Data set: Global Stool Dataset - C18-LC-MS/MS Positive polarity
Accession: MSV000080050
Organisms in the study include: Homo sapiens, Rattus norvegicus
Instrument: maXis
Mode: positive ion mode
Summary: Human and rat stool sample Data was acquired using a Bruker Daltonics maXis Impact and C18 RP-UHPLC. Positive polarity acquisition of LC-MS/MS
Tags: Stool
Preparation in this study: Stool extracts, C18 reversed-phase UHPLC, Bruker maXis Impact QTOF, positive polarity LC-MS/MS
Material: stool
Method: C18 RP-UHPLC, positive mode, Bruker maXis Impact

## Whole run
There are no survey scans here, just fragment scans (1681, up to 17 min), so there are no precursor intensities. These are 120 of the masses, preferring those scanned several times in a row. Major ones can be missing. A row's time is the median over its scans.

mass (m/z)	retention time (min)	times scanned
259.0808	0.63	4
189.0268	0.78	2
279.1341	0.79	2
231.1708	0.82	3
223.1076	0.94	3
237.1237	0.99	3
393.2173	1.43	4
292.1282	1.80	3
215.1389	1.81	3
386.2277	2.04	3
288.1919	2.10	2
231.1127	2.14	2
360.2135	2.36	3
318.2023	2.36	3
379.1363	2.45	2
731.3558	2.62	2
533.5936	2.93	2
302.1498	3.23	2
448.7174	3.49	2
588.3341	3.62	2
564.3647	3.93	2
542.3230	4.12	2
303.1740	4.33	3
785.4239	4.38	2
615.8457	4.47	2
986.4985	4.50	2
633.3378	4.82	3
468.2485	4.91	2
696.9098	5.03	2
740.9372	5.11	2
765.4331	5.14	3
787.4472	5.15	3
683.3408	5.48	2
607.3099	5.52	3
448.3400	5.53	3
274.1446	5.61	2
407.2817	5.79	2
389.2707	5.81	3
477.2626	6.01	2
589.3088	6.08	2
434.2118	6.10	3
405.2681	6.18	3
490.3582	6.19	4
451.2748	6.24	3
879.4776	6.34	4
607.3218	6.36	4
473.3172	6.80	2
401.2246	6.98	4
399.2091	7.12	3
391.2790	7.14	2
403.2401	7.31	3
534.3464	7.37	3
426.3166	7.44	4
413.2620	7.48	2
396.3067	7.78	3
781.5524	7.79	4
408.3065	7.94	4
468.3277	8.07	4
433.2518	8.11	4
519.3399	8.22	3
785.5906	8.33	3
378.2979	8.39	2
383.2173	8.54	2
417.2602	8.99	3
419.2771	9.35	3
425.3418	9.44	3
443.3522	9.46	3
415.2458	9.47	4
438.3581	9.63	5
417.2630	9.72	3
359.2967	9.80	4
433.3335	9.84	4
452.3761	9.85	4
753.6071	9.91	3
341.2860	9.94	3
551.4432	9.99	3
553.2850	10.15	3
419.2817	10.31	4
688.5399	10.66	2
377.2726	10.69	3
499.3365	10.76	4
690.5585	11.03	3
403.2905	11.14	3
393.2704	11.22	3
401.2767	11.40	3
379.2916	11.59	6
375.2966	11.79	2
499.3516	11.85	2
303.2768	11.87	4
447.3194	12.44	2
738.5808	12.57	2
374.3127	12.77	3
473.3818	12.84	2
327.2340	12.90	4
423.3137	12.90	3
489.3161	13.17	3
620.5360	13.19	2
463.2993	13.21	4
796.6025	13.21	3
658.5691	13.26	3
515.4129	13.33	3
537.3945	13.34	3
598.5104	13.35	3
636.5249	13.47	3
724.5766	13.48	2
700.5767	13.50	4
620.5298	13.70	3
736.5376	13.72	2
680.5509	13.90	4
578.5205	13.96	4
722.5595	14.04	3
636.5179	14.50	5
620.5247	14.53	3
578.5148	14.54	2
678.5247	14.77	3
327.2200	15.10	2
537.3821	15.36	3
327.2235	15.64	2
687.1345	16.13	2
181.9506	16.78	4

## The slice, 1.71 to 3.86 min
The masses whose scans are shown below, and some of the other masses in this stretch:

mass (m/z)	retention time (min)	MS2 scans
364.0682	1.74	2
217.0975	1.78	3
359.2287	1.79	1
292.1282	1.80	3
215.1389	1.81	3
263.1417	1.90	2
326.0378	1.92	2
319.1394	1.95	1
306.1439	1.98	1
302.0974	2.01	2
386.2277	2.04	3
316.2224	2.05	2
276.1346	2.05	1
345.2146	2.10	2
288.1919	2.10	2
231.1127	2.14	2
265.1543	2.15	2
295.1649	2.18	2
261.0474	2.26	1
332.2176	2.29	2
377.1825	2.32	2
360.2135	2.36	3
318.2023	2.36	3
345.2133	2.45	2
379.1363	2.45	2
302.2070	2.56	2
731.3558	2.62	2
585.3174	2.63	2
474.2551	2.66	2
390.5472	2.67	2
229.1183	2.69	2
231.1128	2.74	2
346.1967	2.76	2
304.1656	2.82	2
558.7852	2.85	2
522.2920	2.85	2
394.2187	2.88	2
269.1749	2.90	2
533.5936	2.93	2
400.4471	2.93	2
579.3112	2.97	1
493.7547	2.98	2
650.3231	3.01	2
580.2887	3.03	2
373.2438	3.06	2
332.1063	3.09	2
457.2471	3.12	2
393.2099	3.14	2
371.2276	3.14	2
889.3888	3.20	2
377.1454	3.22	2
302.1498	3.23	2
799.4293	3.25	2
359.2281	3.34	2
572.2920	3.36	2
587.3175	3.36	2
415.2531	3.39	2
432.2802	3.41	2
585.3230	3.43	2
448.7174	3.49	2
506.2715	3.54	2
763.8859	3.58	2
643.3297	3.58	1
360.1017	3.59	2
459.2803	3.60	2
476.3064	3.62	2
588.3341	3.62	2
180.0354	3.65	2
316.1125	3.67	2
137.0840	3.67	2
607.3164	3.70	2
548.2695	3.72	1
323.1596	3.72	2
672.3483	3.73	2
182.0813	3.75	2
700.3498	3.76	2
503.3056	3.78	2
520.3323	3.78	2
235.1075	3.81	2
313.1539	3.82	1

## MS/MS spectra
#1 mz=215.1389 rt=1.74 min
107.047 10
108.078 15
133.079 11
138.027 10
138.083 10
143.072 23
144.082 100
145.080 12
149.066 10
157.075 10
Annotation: Best ion formula, uncertain: C10H19N2O3+. This scan alone may not settle the call.

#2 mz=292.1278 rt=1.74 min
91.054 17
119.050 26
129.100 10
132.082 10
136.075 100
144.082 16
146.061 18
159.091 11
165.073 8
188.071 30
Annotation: Likely formula C14H17N3O4 ([M+H]+, ion C14H18N3O4+). This scan alone may not settle the call.
Ranked candidates for C14H17N3O4 [M+H]+:
- NC(CO)C(=O)NC(Cc1c[nH]c2ccccc12)C(=O)O 18%
- other 82%

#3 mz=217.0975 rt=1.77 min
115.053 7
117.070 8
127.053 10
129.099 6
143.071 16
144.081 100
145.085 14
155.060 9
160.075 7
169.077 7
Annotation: Likely formula C12H12N2O2 ([M+H]+, ion C12H13N2O2+).
Ranked candidates for C12H12N2O2 [M+H]+:
- N-[2-(1H-indol-3-yl)ethyl]-2-oxoacetamide, O=CC(=O)NCCc1c[nH]c2ccccc12 13%
- other 87%

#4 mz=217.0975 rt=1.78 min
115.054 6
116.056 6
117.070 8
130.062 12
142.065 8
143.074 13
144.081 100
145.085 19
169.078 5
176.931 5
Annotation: Best ion formula, uncertain: C12H13N2O2+.
Ranked candidates for C12H12N2O2 [M+H]+:
- N-[2-(1H-indol-3-yl)ethyl]-2-oxoacetamide, O=CC(=O)NCCc1c[nH]c2ccccc12 9%
- O=C(O)C1CCC2=Nc3ccccc3CN21 3%
- other 88%

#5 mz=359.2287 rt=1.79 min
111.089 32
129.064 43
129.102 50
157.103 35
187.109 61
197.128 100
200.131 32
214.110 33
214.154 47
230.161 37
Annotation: Best ion formula, uncertain: C16H31N4O5+. This spectrum alone may not be enough to confirm it.

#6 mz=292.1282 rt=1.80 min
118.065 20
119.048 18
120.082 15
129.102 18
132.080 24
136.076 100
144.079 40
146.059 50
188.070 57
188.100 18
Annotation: Likely formula C14H17N3O4 ([M+H]+, ion C14H18N3O4+). This scan alone may not settle the call.
Ranked candidates for C14H17N3O4 [M+H]+:
- NC(CO)C(=O)NC(Cc1c[nH]c2ccccc12)C(=O)O 18%
- other 82%

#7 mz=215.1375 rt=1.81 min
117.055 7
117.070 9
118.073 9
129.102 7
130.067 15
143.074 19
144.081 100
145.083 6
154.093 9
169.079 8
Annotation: Best ion formula, uncertain: C10H19N2O3+. This scan alone may not settle the call.

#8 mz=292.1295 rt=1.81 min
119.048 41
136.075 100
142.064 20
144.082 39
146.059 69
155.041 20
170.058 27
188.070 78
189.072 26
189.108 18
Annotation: Likely formula C14H17N3O4 ([M+H]+, ion C14H18N3O4+). This scan alone may not settle the call.
Ranked candidates for C14H17N3O4 [M+H]+:
- NC(CO)C(=O)NC(Cc1c[nH]c2ccccc12)C(=O)O 18%
- other 82%

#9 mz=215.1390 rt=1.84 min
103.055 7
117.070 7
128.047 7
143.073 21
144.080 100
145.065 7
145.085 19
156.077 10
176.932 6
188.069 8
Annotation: Best ion formula, uncertain: C10H19N2O3+. This scan alone may not settle the call.

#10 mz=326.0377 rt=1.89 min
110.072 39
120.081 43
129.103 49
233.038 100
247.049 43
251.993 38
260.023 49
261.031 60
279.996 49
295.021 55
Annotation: Losses from the precursor: C2H6O to 279.996. [M+H]+ of C11H11N5O3S2, probably Urothion, CSc1c(C(O)CO)sc2nc3nc(N)[nH]c(=O)c3nc12.
Ranked candidates for C11H11N5O3S2 [M+H]+:
- Urothion, CSc1c(C(O)CO)sc2nc3nc(N)[nH]c(=O)c3nc12 70%
- other 30%

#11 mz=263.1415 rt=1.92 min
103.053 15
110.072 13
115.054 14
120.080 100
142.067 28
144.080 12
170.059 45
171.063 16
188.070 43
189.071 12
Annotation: Best ion formula, uncertain: C14H19N2O3+. This scan alone may not settle the call.

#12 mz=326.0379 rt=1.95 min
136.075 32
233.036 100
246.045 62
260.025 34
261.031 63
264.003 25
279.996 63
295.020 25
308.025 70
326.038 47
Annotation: Losses from the precursor: H2O to 308.025, C2H6O to 279.996. [M+H]+ of C11H11N5O3S2, probably Urothion, CSc1c(C(O)CO)sc2nc3nc(N)[nH]c(=O)c3nc12.
Ranked candidates for C11H11N5O3S2 [M+H]+:
- Urothion, CSc1c(C(O)CO)sc2nc3nc(N)[nH]c(=O)c3nc12 83%
- other 17%

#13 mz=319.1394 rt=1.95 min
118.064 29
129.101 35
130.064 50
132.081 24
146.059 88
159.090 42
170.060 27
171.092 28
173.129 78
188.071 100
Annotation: Best ion formula, uncertain: C15H19N4O4+.
Ranked candidates for C15H18N4O4 [M+H]+:
- NCC(=O)NCC(=O)NC(Cc1c[nH]c2ccccc12)C(=O)O 15%
- NCC(=O)NC(Cc1c[nH]c2ccccc12)C(=O)NCC(=O)O 10%
- Asn-Trp, NC(=O)CC(N)C(=O)NC(Cc1c[nH]c2ccccc12)C(=O)O 9%
- other 66%

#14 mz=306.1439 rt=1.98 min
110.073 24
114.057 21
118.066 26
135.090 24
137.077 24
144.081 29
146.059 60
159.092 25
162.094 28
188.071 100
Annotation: Best ion formula, uncertain: C15H20N3O4+.
Ranked candidates:
- Thr-Trp, CC(O)C(N)C(=O)NC(Cc1c[nH]c2ccccc12)C(=O)O as [M+H]+ 15%
- 3-(1H-indol-3-yl)-2-(4-oxobutanoylamino)propanoic acid, O=CCCC(=O)NC(Cc1c[nH]c2ccccc12)C(=O)O as [M+NH4]+ 5%
- other 80%

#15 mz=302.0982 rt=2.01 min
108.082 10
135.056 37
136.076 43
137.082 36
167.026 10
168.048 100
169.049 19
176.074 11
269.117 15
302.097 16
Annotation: Tentatively Cc1c[nH]c(CSc2nc3ccc(O)cc3[nH]2)c(C)c1=O (C15H15N3O2S, [M+H]+). Class: Benzimidazoles. This scan alone may not settle the call.
Ranked candidates for C15H15N3O2S [M+H]+:
- Cc1c[nH]c(CSc2nc3ccc(O)cc3[nH]2)c(C)c1=O 53%
- COc1ccnc(CSc2nc3c(O)cccc3[nH]2)c1C (in silico) 3%
- other 44%

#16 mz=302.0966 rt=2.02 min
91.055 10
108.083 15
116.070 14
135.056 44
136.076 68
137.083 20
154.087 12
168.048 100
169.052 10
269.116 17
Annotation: Tentatively Cc1c[nH]c(CSc2nc3ccc(O)cc3[nH]2)c(C)c1=O (C15H15N3O2S, [M+H]+). Class: Benzimidazoles.
Ranked candidates for C15H15N3O2S [M+H]+:
- Cc1c[nH]c(CSc2nc3ccc(O)cc3[nH]2)c(C)c1=O 53%
- COc1ccnc(CSc2nc3c(O)cccc3[nH]2)c1C (in silico) 4%
- other 43%

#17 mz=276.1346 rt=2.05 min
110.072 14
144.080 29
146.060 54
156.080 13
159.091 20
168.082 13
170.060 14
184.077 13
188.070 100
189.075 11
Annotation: Best ion formula, uncertain: C14H18N3O3+.

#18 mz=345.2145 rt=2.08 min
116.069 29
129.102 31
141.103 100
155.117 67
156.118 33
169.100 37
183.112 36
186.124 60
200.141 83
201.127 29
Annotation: Likely formula C15H28N4O5 ([M+H]+, ion C15H29N4O5+). This scan alone may not settle the call.

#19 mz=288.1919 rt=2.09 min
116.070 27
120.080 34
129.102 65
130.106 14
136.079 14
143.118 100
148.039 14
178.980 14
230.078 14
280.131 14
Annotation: Likely formula C13H25N3O4 ([M+H]+, ion C13H26N3O4+). This scan alone may not settle the call.

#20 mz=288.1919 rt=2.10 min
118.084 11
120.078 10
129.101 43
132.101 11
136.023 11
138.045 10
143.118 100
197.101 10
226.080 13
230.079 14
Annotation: Best ion formula, uncertain: C13H26N3O4+.
Ranked candidates for C13H25N3O4 [M+H]+:
- Gly-Ile-Val, CCC(C)C(NC(=O)CN)C(=O)NC(C(=O)O)C(C)C 5%
- Gly-Val-Ile, CCC(C)C(NC(=O)C(NC(=O)CN)C(C)C)C(=O)O 4%
- Gly-Val-Leu, CC(C)CC(NC(=O)C(NC(=O)CN)C(C)C)C(=O)O 4%
- Gly-Leu-Val, CC(C)CC(NC(=O)CN)C(=O)NC(C(=O)O)C(C)C 3%
- other 84%

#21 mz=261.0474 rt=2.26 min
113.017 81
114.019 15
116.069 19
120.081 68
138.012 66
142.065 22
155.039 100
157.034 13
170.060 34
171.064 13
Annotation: Best ion formula, uncertain: C8H13N4O2S2+.

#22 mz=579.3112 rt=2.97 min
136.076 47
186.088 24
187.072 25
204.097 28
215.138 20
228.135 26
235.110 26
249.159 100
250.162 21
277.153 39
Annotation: [2M+Na]+ of C15H22N2O3; a weak lead is 2-[[(2S)-2-amino-3-phenylpropanoyl]amino]hexanoic acid, CCCCC(NC(=O)C(N)Cc1ccccc1)C(=O)O or something close to it. Class: Carboxylic acids and derivatives. Another ion of the same compound would help confirm this.

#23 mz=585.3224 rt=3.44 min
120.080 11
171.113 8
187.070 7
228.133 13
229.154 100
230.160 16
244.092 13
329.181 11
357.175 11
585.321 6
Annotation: Likely formula C26H44N6O9 ([M+H]+, ion C26H45N6O9+). Class: Polypeptides.

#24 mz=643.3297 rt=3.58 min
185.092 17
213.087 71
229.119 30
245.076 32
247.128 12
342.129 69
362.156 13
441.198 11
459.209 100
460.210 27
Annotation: Likely formula C28H46N6O11 ([M+H]+, ion C28H47N6O11+). Class: Polypeptides.

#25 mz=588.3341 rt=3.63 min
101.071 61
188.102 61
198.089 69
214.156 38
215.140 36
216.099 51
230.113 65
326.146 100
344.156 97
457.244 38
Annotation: Likely formula C25H45N7O9 ([M+H]+, ion C25H46N7O9+).

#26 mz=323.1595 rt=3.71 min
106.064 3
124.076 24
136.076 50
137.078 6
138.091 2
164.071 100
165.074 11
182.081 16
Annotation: Best ion formula, uncertain: C16H23N2O5+.

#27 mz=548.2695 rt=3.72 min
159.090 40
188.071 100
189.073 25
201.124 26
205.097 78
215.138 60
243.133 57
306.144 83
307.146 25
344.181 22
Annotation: Best ion formula, uncertain: C26H38N5O8+.

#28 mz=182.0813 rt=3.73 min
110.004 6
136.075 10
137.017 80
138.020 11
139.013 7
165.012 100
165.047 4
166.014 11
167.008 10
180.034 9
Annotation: Losses from the precursor: CH2O2 to 136.075. Best ion formula, uncertain: C9H12NO3+. This scan alone may not settle the call. Some main peaks are unassigned, so the spectrum may be mixed.

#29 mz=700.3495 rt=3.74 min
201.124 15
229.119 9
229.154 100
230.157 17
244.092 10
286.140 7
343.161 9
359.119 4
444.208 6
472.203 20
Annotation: Best ion formula, uncertain: C30H50N7O12+.

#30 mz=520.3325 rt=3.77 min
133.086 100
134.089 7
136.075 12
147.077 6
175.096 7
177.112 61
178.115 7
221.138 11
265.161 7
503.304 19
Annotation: Losses from the precursor: NH3 to 503.304. [M+NH4]+ of C22H46O12, probably undecaethylene glycol, OCCOCCOCCOCCOCCOCCOCCOCCOCCOCCOCCO. This scan alone may not settle the call.
Ranked candidates for C22H46O12 [M+NH4]+:
- undecaethylene glycol, OCCOCCOCCOCCOCCOCCOCCOCCOCCOCCOCCO 75%
- CCOC(O)COCCOCCOCCOCCOCCOCCOCCOCCOCCO 3%
- other 22%

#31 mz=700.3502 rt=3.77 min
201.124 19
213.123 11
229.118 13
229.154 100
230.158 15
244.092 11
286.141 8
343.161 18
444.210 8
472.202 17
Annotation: Best ion formula, uncertain: C30H50N7O12+.

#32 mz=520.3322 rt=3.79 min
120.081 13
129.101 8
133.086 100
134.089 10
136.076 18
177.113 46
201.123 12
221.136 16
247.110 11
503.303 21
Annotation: Losses from the precursor: NH3 to 503.303. [M+NH4]+ of C22H46O12, probably undecaethylene glycol, OCCOCCOCCOCCOCCOCCOCCOCCOCCOCCOCCO. Class: Organooxygen compounds.
Ranked candidates for C22H46O12 [M+NH4]+:
- undecaethylene glycol, OCCOCCOCCOCCOCCOCCOCCOCCOCCOCCOCCO 85%
- other 15%

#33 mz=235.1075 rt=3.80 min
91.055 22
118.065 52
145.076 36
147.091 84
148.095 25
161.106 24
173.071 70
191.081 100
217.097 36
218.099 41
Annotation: Losses from the precursor: H2O to 217.097, C2H2O3 to 161.106. Best ion formula, uncertain: C12H15N2O3+.
Ranked candidates for C12H14N2O3 [M+H]+:
- 4-(2-hydroxyethyl)-6,7-dimethyl-1H-quinoxaline-2,3-dione, Cc1cc2[nH]c(=O)c(=O)n(CCO)c2cc1C 36%
- RH-1, CC1=C(N2CC2)C(=O)C(CO)=C(N2CC2)C1=O 4%
- other 60%

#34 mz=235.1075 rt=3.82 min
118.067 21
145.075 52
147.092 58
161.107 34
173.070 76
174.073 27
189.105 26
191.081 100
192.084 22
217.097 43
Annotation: Losses from the precursor: H2O to 217.097, C2H2O3 to 161.107. Best ion formula, uncertain: C12H15N2O3+.

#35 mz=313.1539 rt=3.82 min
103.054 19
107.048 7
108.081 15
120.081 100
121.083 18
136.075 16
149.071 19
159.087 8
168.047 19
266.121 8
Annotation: Likely formula C18H20N2O3 ([M+H]+, ion C18H21N2O3+). Class: Carboxylic acids and derivatives.
Ranked candidates for C18H20N2O3 [M+H]+:
- Phe-Phe, NC(Cc1ccccc1)C(=O)NC(Cc1ccccc1)C(=O)O 38%
- 2-acetamido-N-(2-methoxyphenyl)-3-phenylpropanamide, COc1ccccc1NC(=O)C(Cc1ccccc1)NC(C)=O 4%
- other 58%

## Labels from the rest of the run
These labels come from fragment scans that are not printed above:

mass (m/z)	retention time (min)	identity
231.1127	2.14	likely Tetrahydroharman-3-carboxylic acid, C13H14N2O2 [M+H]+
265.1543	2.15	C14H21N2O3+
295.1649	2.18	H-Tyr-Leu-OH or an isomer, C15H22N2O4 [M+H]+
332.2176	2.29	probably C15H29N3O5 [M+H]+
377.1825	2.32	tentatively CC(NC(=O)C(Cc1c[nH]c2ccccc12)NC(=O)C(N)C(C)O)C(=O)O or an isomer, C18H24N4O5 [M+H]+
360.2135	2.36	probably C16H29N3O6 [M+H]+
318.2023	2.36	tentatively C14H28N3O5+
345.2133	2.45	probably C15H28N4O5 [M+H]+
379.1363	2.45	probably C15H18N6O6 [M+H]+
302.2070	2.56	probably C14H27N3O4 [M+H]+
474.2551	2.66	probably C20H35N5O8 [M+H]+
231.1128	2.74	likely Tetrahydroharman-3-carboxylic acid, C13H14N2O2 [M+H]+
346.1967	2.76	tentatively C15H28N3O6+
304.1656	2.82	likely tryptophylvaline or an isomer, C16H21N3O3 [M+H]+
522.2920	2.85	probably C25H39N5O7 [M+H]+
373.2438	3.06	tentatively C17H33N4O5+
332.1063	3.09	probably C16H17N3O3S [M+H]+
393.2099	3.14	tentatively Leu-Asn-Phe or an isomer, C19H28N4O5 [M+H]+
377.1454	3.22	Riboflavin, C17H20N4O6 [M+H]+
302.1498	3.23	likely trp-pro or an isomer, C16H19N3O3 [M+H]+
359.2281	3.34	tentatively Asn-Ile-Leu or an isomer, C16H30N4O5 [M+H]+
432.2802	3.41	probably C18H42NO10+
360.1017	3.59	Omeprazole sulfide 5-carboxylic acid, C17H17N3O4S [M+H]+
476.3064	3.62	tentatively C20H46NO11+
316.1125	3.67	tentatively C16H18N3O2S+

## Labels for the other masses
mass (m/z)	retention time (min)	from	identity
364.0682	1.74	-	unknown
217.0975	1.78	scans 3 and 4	probably C12H12N2O2 [M+H]+
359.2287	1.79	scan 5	tentatively C16H31N4O5+
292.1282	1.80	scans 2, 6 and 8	probably C14H17N3O4 [M+H]+
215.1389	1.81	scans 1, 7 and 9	tentatively C10H19N2O3+
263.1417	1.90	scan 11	tentatively C14H19N2O3+
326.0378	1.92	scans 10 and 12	likely Urothion, C11H11N5O3S2 [M+H]+
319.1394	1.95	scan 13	tentatively C15H19N4O4+
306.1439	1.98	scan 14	tentatively C15H20N3O4+
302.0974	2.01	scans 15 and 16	tentatively Cc1c[nH]c(CSc2nc3ccc(O)cc3[nH]2)c(C)c1=O, C15H15N3O2S [M+H]+
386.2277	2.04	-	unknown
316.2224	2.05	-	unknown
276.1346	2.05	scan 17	tentatively C14H18N3O3+
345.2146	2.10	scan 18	probably C15H28N4O5 [M+H]+
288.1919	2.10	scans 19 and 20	probably C13H25N3O4 [M+H]+
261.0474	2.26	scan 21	tentatively C8H13N4O2S2+
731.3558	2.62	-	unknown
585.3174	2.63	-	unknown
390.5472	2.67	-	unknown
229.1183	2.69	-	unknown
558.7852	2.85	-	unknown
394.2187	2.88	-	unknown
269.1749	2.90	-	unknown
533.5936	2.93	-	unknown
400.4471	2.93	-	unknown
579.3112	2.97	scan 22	tentatively 2-[[(2S)-2-amino-3-phenylpropanoyl]amino]hexanoic acid or an isomer, C15H22N2O3 [2M+Na]+
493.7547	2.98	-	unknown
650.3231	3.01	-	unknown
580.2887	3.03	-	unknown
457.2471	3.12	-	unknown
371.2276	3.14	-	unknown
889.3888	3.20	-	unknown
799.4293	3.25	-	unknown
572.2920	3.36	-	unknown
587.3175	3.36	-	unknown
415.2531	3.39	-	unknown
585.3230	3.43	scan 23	probably C26H44N6O9 [M+H]+
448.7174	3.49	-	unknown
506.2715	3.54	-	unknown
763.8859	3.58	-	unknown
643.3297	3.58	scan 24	probably C28H46N6O11 [M+H]+
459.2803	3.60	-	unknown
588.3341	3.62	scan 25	probably C25H45N7O9 [M+H]+
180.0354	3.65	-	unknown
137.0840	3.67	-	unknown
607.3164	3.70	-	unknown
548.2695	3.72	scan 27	tentatively C26H38N5O8+
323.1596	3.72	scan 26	tentatively C16H23N2O5+
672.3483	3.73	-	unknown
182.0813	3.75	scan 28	tentatively C9H12NO3+ (the spectrum may be mixed)
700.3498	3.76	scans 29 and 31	tentatively C30H50N7O12+
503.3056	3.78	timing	probably [M+H]+ of the molecule that gives 520.3323 (likely undecaethylene glycol), usually a lab contaminant
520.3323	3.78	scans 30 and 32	likely undecaethylene glycol, C22H46O12 [M+NH4]+, usually a lab contaminant
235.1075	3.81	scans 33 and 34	tentatively C12H15N2O3+
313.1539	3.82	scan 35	probably C18H20N2O3 [M+H]+

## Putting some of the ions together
- At 3.78 min, 2 masses probably come from one molecule, likely undecaethylene glycol (C22H46O12), usually a lab contaminant: 520.3323 [M+NH4]+ and 503.3056 [M+H]+.